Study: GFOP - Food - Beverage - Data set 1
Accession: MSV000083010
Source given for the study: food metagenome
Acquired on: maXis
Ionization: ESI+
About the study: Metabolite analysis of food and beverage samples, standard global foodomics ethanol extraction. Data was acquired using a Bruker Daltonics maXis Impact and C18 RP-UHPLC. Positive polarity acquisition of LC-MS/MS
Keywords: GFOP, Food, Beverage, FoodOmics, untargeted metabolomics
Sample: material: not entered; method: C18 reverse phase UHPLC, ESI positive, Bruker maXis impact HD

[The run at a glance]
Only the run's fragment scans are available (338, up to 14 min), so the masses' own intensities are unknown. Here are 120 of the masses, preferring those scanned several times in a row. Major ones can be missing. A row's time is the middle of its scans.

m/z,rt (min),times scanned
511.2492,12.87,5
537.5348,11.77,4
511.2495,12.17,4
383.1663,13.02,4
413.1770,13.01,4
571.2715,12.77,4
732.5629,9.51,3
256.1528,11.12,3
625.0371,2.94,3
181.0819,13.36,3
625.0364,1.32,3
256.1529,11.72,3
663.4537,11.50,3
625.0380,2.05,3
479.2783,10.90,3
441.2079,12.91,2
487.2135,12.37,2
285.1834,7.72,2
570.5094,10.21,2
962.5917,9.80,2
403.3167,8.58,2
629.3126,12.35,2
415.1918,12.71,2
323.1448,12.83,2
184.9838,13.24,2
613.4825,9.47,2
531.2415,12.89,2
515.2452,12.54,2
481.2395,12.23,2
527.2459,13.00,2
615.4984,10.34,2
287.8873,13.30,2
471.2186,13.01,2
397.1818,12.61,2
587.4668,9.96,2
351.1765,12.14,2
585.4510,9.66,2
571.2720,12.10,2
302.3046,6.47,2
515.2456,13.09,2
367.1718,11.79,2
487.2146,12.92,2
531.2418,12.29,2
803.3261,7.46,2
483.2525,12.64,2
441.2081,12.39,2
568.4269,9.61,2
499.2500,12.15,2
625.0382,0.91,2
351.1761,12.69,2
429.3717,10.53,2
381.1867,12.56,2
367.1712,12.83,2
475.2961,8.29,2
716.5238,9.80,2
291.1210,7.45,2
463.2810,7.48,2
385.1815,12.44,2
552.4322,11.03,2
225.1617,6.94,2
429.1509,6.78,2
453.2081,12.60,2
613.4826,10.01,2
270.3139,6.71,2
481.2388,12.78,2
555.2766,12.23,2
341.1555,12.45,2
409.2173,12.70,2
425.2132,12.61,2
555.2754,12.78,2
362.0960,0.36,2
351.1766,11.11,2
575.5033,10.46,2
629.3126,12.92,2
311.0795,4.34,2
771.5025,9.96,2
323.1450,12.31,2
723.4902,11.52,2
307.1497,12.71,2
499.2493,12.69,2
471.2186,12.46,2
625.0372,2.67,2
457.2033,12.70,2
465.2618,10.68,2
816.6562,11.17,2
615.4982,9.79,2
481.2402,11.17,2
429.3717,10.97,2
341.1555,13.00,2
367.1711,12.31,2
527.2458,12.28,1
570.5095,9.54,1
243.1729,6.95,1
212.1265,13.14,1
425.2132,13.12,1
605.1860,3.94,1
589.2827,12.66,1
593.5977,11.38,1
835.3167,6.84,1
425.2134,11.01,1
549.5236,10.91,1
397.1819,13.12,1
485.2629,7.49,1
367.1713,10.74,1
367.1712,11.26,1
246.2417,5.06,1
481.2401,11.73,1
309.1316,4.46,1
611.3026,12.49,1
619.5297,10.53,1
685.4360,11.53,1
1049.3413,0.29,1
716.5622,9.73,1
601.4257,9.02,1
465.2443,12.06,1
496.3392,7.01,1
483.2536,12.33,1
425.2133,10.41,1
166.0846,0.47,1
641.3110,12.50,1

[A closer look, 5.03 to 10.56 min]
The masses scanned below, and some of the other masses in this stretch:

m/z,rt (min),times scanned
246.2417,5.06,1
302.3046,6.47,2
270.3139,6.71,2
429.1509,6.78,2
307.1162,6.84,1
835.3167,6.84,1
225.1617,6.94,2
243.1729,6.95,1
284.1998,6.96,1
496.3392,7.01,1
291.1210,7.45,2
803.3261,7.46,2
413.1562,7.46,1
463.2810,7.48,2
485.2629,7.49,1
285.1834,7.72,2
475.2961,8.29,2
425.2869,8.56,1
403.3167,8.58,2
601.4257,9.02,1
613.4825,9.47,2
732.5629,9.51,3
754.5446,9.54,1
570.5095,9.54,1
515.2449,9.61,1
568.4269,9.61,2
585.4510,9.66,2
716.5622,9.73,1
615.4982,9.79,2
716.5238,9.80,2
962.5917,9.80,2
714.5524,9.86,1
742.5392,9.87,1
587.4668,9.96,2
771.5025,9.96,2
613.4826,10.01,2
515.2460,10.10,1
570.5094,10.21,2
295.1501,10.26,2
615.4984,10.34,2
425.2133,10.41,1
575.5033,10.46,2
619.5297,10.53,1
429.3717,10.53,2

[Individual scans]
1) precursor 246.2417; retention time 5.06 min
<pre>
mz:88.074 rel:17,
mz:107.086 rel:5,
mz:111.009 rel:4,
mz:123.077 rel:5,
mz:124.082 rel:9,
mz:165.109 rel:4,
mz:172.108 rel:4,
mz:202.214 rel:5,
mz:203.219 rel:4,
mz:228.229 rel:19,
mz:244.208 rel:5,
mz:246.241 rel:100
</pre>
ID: Ion formula C14H32NO2+; adduct and structure open. A better scan would help confirm this.

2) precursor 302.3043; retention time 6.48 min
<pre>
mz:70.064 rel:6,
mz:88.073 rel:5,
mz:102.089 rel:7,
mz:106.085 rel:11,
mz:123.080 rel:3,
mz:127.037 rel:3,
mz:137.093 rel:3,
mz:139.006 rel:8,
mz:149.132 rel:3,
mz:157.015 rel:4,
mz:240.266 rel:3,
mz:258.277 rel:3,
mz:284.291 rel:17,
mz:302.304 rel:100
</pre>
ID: Ion formula probably C18H40NO2+. A better scan would help confirm this.

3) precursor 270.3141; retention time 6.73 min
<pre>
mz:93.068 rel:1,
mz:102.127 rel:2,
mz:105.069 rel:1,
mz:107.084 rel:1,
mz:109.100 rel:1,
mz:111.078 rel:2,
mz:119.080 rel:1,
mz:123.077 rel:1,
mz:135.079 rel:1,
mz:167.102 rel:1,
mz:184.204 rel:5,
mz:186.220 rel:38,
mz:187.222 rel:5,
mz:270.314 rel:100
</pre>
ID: Ion formula probably C18H40N+. A better scan would help confirm this.

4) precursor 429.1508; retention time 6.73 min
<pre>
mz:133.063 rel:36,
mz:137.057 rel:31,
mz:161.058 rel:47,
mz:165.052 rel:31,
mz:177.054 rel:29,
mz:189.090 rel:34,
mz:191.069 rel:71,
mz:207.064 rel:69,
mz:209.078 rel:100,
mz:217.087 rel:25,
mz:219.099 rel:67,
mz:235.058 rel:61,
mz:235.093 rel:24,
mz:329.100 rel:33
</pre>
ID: Tentatively CC=C(C)C(=O)OC(c1cc(OC)c2c(c1)OCO2)C(C)OC(=O)C1(C)OC1C or a related isomer (C21H26O8, [M+Na]+). Estimated probability 0.50.
Ranked candidates for C21H26O8 [M+Na]+:
0.19 CC=C(C)C(=O)OC(c1cc(OC)c2c(c1)OCO2)C(C)OC(=O)C1(C)OC1C
0.14 COc1cc(C(OC(=O)C=C(C)C)C(C)OC(=O)C2(C)OC2C)cc2c1OCO2
0.67 other
Assigned peaks:
m/z 133.063 C7H10NaO+
m/z 161.058 C8H10NaO2+
m/z 165.052 C7H10NaO3+
m/z 177.054 C10H9O3+
m/z 189.090 C10H14NaO2+
m/z 191.069 C11H11O3+
m/z 217.087 C13H13O3+
m/z 219.099 C11H16NaO3+
m/z 235.058 C10H12NaO5+
m/z 235.093 C11H16NaO4+
m/z 329.100 C16H18NaO6+

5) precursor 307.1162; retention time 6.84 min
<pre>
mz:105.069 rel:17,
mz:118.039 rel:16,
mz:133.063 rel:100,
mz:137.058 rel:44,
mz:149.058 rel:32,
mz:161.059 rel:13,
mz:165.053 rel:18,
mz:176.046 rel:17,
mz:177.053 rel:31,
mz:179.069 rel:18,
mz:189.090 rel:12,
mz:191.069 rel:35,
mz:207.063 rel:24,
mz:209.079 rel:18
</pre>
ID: Neutral losses: C6H10O4 to 161.059.

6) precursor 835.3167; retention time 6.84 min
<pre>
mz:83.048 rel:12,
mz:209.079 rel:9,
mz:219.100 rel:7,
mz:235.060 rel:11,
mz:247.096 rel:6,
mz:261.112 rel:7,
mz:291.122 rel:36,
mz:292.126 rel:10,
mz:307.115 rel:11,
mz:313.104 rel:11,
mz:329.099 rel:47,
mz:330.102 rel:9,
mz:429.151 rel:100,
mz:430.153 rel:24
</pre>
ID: Appears at about the same time as scan 4, and the two masses fit one molecule, C21H26O8, as [M+Na]+ there and [2M+Na]+ here. The ion is then C42H52NaO16+.
Assigned peaks:
m/z 83.048 C5H7O+
m/z 235.060 C12H11O5+
m/z 247.096 C14H15O4+
m/z 261.112 C15H17O4+
m/z 307.115 C14H20NaO6+
m/z 313.104 C16H18NaO5+
m/z 329.099 C16H18NaO6+

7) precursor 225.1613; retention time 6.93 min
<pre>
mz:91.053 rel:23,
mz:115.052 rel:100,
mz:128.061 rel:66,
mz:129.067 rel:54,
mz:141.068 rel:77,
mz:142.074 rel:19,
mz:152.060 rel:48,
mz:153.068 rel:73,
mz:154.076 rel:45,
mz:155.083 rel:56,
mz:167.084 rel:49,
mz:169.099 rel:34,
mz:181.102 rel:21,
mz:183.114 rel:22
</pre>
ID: Ion formula C15H22Na+; adduct and structure open. Another ion of the same compound would help confirm this. Estimated probability 0.91.

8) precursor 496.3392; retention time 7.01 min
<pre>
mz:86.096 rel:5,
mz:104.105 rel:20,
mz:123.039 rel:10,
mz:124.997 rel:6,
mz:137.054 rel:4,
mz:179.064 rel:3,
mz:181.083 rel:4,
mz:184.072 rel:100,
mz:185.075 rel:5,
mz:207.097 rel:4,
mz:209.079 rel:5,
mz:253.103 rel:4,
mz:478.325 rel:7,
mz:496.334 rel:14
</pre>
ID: Ion formula C24H51NO7P+; adduct and structure open. A better scan would help confirm this.

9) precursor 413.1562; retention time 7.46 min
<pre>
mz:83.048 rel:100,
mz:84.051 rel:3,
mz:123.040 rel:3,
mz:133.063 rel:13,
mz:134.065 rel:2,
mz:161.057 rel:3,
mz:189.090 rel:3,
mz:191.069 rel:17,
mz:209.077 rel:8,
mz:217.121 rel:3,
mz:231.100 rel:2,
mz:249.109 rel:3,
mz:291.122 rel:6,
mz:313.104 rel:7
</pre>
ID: [M+Na]+ of C21H26O7; best candidate, uncertain: CC=C(C)C(=O)OC(C)C(OC(=O)C(C)=CC)c1cc(OC)c2c(c1)OCO2. Estimated probability 0.51. Class: Benzodioxoles.
Ranked candidates for C21H26O7 [M+Na]+:
0.51 CC=C(C)C(=O)OC(C)C(OC(=O)C(C)=CC)c1cc(OC)c2c(c1)OCO2
0.49 other
Assigned peaks:
m/z 83.048 C3H8NaO+
m/z 133.063 C7H10NaO+
m/z 191.069 C11H11O3+
m/z 313.104 C16H18NaO5+

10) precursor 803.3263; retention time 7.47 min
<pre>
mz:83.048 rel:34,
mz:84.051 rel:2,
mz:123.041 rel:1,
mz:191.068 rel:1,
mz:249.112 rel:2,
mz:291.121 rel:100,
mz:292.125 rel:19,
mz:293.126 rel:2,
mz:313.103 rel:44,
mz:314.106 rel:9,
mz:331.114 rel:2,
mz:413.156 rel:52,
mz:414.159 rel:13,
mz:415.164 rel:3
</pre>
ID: Appears at about the same time as scan 9, and the two masses fit one molecule, C21H26O7, as [M+Na]+ there and [2M+Na]+ here. That would make the ion C42H52NaO14+.
Assigned peaks:
m/z 313.103 C16H18NaO5+
m/z 413.156 C21H26NaO7+

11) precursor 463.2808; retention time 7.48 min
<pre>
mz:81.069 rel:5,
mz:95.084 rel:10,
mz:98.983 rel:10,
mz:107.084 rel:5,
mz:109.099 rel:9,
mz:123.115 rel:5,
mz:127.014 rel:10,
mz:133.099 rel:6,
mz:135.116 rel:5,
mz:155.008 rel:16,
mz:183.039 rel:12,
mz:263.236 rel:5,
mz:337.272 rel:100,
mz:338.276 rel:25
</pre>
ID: C23H44O7P+; most likely C23H43O7P as [M+H]+. No structure assigned. Estimated probability 0.79. Class: Glycerophospholipids. A better scan would help confirm this.
Ranked candidates for C23H43O7P [M+H]+:
0.36 CCCCCC=CCC=CCCCCCCCC(=O)OCC(O)COP(=O)(O)OCC
0.64 other
Assigned peaks:
m/z 81.069 C6H9+
m/z 98.983 H4O4P+
m/z 135.116 C10H15+
m/z 263.236 C18H31O+
m/z 337.272 C21H37O3+

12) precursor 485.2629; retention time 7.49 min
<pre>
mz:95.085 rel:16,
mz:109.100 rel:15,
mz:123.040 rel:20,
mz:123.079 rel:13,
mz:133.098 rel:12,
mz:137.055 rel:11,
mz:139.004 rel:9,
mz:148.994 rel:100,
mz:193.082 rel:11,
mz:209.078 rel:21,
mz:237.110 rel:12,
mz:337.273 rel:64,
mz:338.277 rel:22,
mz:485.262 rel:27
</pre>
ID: Elutes with scan 11, and together they fit one molecule, C23H43O7P, as [M+H]+ there and [M+Na]+ here. That would make the ion C23H43NaO7P+.

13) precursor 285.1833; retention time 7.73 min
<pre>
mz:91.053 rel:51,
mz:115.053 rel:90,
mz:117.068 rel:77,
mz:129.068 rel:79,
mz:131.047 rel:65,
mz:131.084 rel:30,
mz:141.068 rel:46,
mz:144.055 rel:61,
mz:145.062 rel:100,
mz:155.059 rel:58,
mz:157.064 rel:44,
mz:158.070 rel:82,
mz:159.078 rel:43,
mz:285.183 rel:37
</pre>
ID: Low-mass fragments fit 144.055 C8H6N3+.

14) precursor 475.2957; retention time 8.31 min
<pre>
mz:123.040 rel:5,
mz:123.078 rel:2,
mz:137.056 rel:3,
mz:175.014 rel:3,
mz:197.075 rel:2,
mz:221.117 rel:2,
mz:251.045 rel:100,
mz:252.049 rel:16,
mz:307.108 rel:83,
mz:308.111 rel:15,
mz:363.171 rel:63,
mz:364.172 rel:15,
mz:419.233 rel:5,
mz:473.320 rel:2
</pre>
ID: C28H44O4P+; most likely C28H43O4P as [M+H]+. No structure assigned. Estimated probability 0.89. Class: Organic phosphoric acids and derivatives.
Assigned peaks:
m/z 251.045 C12H12O4P+
m/z 307.108 C16H20O4P+
m/z 363.171 C20H28O4P+
m/z 419.233 C24H36O4P+ loss of C4H8

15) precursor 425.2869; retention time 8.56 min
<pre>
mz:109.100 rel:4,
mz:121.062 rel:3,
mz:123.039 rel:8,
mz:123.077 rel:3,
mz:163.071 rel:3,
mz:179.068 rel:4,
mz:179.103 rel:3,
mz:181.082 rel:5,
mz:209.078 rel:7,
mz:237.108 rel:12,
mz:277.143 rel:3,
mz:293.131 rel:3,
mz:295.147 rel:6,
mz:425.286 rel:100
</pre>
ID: Ion formula probably C22H42NaO6+.

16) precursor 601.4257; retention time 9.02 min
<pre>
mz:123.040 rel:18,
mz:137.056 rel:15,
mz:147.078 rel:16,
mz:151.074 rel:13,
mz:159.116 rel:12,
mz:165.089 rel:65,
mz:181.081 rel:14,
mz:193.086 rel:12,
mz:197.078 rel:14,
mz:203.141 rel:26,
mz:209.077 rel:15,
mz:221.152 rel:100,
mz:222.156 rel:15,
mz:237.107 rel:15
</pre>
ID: Ion formula C40H57O4+; adduct and structure open. A better scan would help confirm this. Some main peaks are unassigned, so the spectrum may be mixed.

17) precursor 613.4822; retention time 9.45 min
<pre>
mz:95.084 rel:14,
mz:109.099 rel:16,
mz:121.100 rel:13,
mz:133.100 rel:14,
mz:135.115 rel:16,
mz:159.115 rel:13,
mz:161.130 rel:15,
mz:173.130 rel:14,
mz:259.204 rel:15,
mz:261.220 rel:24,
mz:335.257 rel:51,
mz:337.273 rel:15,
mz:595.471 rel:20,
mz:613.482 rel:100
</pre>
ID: Ion formula C39H65O5+; adduct and structure open. A better scan would help confirm this.

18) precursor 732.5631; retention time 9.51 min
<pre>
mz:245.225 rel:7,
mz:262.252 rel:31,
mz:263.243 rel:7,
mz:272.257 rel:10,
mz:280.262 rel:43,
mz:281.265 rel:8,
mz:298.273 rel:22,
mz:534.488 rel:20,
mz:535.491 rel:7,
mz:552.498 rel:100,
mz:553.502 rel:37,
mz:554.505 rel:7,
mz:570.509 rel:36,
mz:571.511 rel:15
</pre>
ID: C40H78NO10+; most likely C40H77NO10 as [M+H]+. No structure assigned. Estimated probability 0.99. Class: Sphingolipids.
Assigned peaks:
m/z 245.225 C18H29+
m/z 262.252 C18H32N+
m/z 272.257 C16H34NO2+
m/z 280.262 C18H34NO+
m/z 298.273 C18H36NO2+
m/z 534.488 C34H64NO3+
m/z 552.498 C34H66NO4+
m/z 570.509 C34H68NO5+

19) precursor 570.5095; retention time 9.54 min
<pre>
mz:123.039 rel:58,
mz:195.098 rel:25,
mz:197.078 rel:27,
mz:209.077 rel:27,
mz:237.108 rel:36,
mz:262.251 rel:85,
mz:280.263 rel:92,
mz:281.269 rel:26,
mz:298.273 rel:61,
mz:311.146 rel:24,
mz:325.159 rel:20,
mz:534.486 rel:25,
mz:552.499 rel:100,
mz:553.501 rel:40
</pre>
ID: C34H68NO5+; most likely C34H67NO5 as [M+H]+. No structure assigned.

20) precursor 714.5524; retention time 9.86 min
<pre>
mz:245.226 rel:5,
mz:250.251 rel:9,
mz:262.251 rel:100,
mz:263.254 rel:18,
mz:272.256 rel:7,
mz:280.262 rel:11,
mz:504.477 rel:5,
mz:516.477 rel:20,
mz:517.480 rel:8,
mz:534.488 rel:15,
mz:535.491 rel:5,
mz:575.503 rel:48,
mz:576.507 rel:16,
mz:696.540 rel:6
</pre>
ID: Tentatively the lipid HexCer 34:2;O3 (C40H75NO9, [M+H]+). Estimated probability 0.54.
Assigned peaks:
m/z 245.226 C18H29+
m/z 250.251 C17H32N+
m/z 262.251 C18H32N+
m/z 280.262 C18H34NO+
m/z 504.477 C33H62NO2+
m/z 516.477 C34H62NO2+
m/z 534.488 C34H64NO3+
m/z 575.503 C37H67O4+
m/z 696.540 C40H74NO8+ loss of H2O

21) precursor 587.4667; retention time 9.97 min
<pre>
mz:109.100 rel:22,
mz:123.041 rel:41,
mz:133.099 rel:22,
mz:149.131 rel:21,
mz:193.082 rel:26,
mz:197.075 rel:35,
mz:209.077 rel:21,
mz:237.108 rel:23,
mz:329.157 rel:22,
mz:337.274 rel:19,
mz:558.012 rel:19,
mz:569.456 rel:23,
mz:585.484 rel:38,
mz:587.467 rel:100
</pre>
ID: Ion formula probably C37H63O5+. A better scan would help confirm this. Some main peaks are unassigned, so the spectrum may be mixed.

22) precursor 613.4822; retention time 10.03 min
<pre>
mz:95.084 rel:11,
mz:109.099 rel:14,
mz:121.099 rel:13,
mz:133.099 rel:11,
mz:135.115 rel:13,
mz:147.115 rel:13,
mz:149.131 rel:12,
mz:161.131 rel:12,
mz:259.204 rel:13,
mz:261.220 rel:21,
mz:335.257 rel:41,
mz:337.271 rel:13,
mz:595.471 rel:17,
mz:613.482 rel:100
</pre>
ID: Ion formula C39H65O5+; adduct and structure open. A better scan would help confirm this.

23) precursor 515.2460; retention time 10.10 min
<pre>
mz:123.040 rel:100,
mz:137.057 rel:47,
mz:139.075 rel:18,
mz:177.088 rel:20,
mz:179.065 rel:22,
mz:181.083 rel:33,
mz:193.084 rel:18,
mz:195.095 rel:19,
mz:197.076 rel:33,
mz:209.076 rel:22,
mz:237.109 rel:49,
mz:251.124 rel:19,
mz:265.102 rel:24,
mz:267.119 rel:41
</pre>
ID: Ion formula probably C21H35N6O9+. This spectrum alone may not be enough to confirm it. Estimated probability 0.72.
Assigned peaks:
m/z 139.075 C8H11O2+

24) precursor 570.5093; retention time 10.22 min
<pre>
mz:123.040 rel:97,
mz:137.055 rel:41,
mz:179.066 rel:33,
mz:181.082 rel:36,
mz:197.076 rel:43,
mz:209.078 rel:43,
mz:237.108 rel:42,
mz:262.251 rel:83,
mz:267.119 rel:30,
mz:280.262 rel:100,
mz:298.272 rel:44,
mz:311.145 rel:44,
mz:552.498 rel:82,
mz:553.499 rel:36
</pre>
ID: Ion formula probably C34H68NO5+. A better scan would help confirm this. Some main peaks are unassigned, so the spectrum may be mixed.

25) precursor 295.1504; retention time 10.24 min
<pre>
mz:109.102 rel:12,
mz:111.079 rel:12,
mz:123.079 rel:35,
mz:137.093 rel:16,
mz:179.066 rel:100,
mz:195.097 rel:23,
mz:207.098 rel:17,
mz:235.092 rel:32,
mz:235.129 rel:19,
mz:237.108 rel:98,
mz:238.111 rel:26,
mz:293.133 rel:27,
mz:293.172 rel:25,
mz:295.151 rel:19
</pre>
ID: Low-mass fragments fit 109.102 C8H13+.

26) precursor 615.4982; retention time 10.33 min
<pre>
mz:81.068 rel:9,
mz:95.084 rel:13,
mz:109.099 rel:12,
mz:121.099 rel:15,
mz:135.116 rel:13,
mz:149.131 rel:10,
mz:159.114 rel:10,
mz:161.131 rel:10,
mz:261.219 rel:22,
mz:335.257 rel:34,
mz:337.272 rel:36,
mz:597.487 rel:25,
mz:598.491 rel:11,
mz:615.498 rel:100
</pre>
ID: Ion formula C39H67O5+; adduct and structure open. A better scan would help confirm this.

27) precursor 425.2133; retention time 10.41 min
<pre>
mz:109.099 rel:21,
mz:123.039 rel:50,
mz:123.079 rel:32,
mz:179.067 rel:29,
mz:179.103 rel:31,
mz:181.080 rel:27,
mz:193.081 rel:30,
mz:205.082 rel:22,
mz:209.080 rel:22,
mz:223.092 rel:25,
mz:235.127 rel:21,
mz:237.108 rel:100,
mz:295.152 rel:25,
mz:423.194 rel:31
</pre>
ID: Ion formula probably C20H34NaO8+. A better scan would help confirm this.

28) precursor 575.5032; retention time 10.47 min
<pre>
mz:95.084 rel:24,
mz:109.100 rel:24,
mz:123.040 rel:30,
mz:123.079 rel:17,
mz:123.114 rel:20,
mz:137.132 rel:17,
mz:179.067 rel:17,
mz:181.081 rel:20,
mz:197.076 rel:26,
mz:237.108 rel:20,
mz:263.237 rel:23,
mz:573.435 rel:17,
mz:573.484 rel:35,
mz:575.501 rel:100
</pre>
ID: Ion formula probably C37H67O4+. Some main peaks are unassigned, so the spectrum may be mixed.

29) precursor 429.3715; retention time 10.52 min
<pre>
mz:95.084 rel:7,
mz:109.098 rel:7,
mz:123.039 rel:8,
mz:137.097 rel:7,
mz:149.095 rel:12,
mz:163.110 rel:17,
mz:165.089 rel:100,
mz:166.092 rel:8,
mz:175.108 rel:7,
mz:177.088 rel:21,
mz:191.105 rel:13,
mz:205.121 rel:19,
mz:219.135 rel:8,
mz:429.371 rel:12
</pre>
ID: Ion formula C29H49O2+; adduct and structure open. A better scan would help confirm this. Some main peaks are unassigned, so the spectrum may be mixed.

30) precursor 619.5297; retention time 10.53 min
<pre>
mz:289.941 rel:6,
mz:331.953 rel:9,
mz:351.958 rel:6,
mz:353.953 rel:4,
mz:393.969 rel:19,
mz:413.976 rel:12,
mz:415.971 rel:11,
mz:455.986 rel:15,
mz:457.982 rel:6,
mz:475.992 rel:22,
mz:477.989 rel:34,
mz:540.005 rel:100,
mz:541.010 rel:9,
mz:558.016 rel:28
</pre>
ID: Ion formula probably C39H71O5+. Some main peaks are unassigned, so the spectrum may be mixed.

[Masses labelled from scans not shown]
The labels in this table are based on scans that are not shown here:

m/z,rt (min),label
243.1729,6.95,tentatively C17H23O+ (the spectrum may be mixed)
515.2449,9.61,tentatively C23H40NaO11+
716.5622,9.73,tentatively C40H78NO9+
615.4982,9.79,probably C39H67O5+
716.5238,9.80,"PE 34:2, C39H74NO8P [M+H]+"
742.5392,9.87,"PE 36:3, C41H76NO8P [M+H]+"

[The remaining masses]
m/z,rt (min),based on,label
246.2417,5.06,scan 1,probably C14H32NO2+
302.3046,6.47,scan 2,tentatively C18H40NO2+
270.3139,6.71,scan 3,tentatively C18H40N+
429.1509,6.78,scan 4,"tentatively CC=C(C)C(=O)OC(c1cc(OC)c2c(c1)OCO2)C(C)OC(=O)C1(C)OC1C or an isomer, C21H26O8 [M+Na]+"
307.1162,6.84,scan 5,unknown
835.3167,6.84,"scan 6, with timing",probably [2M+Na]+ of the molecule that gives 429.1509 (C21H26O8)
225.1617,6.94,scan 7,probably C15H22Na+
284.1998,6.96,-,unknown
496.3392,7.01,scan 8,probably C24H51NO7P+
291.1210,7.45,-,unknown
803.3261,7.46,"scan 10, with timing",probably [2M+Na]+ of the molecule that gives 413.1562 (C21H26O7)
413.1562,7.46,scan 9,"tentatively CC=C(C)C(=O)OC(C)C(OC(=O)C(C)=CC)c1cc(OC)c2c(c1)OCO2, C21H26O7 [M+Na]+"
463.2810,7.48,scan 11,probably C23H43O7P [M+H]+
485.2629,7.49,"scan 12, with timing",probably [M+Na]+ of the molecule that gives 463.2810 (C23H43O7P)
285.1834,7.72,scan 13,unknown
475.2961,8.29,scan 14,probably C28H43O4P [M+H]+
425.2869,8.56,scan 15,tentatively C22H42NaO6+
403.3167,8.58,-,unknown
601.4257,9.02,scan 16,probably C40H57O4+ (the spectrum may be mixed)
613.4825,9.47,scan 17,probably C39H65O5+
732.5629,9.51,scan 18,probably C40H77NO10 [M+H]+
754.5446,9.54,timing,probably [M+Na]+ of the molecule that gives 732.5629 (C40H77NO10)
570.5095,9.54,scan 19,probably C34H67NO5 [M+H]+
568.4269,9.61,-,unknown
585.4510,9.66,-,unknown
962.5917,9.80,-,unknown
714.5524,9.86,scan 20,"tentatively HexCer 34:2;O3, C40H75NO9 [M+H]+"
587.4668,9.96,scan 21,tentatively C37H63O5+ (the spectrum may be mixed)
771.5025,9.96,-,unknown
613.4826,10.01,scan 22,probably C39H65O5+
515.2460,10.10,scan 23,tentatively C21H35N6O9+
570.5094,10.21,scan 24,tentatively C34H68NO5+ (the spectrum may be mixed)
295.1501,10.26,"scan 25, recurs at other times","unknown (perhaps background, or a peak's tail)"
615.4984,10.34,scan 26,probably C39H67O5+
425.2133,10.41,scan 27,tentatively C20H34NaO8+
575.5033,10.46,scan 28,tentatively C37H67O4+ (the spectrum may be mixed)
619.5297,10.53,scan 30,tentatively C39H71O5+ (the spectrum may be mixed)
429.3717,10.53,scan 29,probably C29H49O2+ (the spectrum may be mixed)

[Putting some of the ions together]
- At 6.78 min, 2 masses probably come from one molecule, tentatively CC=C(C)C(=O)OC(c1cc(OC)c2c(c1)OCO2)C(C)OC(=O)C1(C)OC1C or an isomer (C21H26O8): 429.1509 [M+Na]+ and 835.3167 [2M+Na]+.
- At 7.46 min, 2 masses probably come from one molecule, tentatively CC=C(C)C(=O)OC(C)C(OC(=O)C(C)=CC)c1cc(OC)c2c(c1)OCO2 (C21H26O7): 413.1562 [M+Na]+ and 803.3261 [2M+Na]+.
- At 7.48 min, 2 masses probably come from one molecule, C23H43O7P: 463.2810 [M+H]+ and 485.2629 [M+Na]+.
- At 9.51 min, 2 masses probably come from one molecule, C40H77NO10: 732.5629 [M+H]+ and 754.5446 [M+Na]+.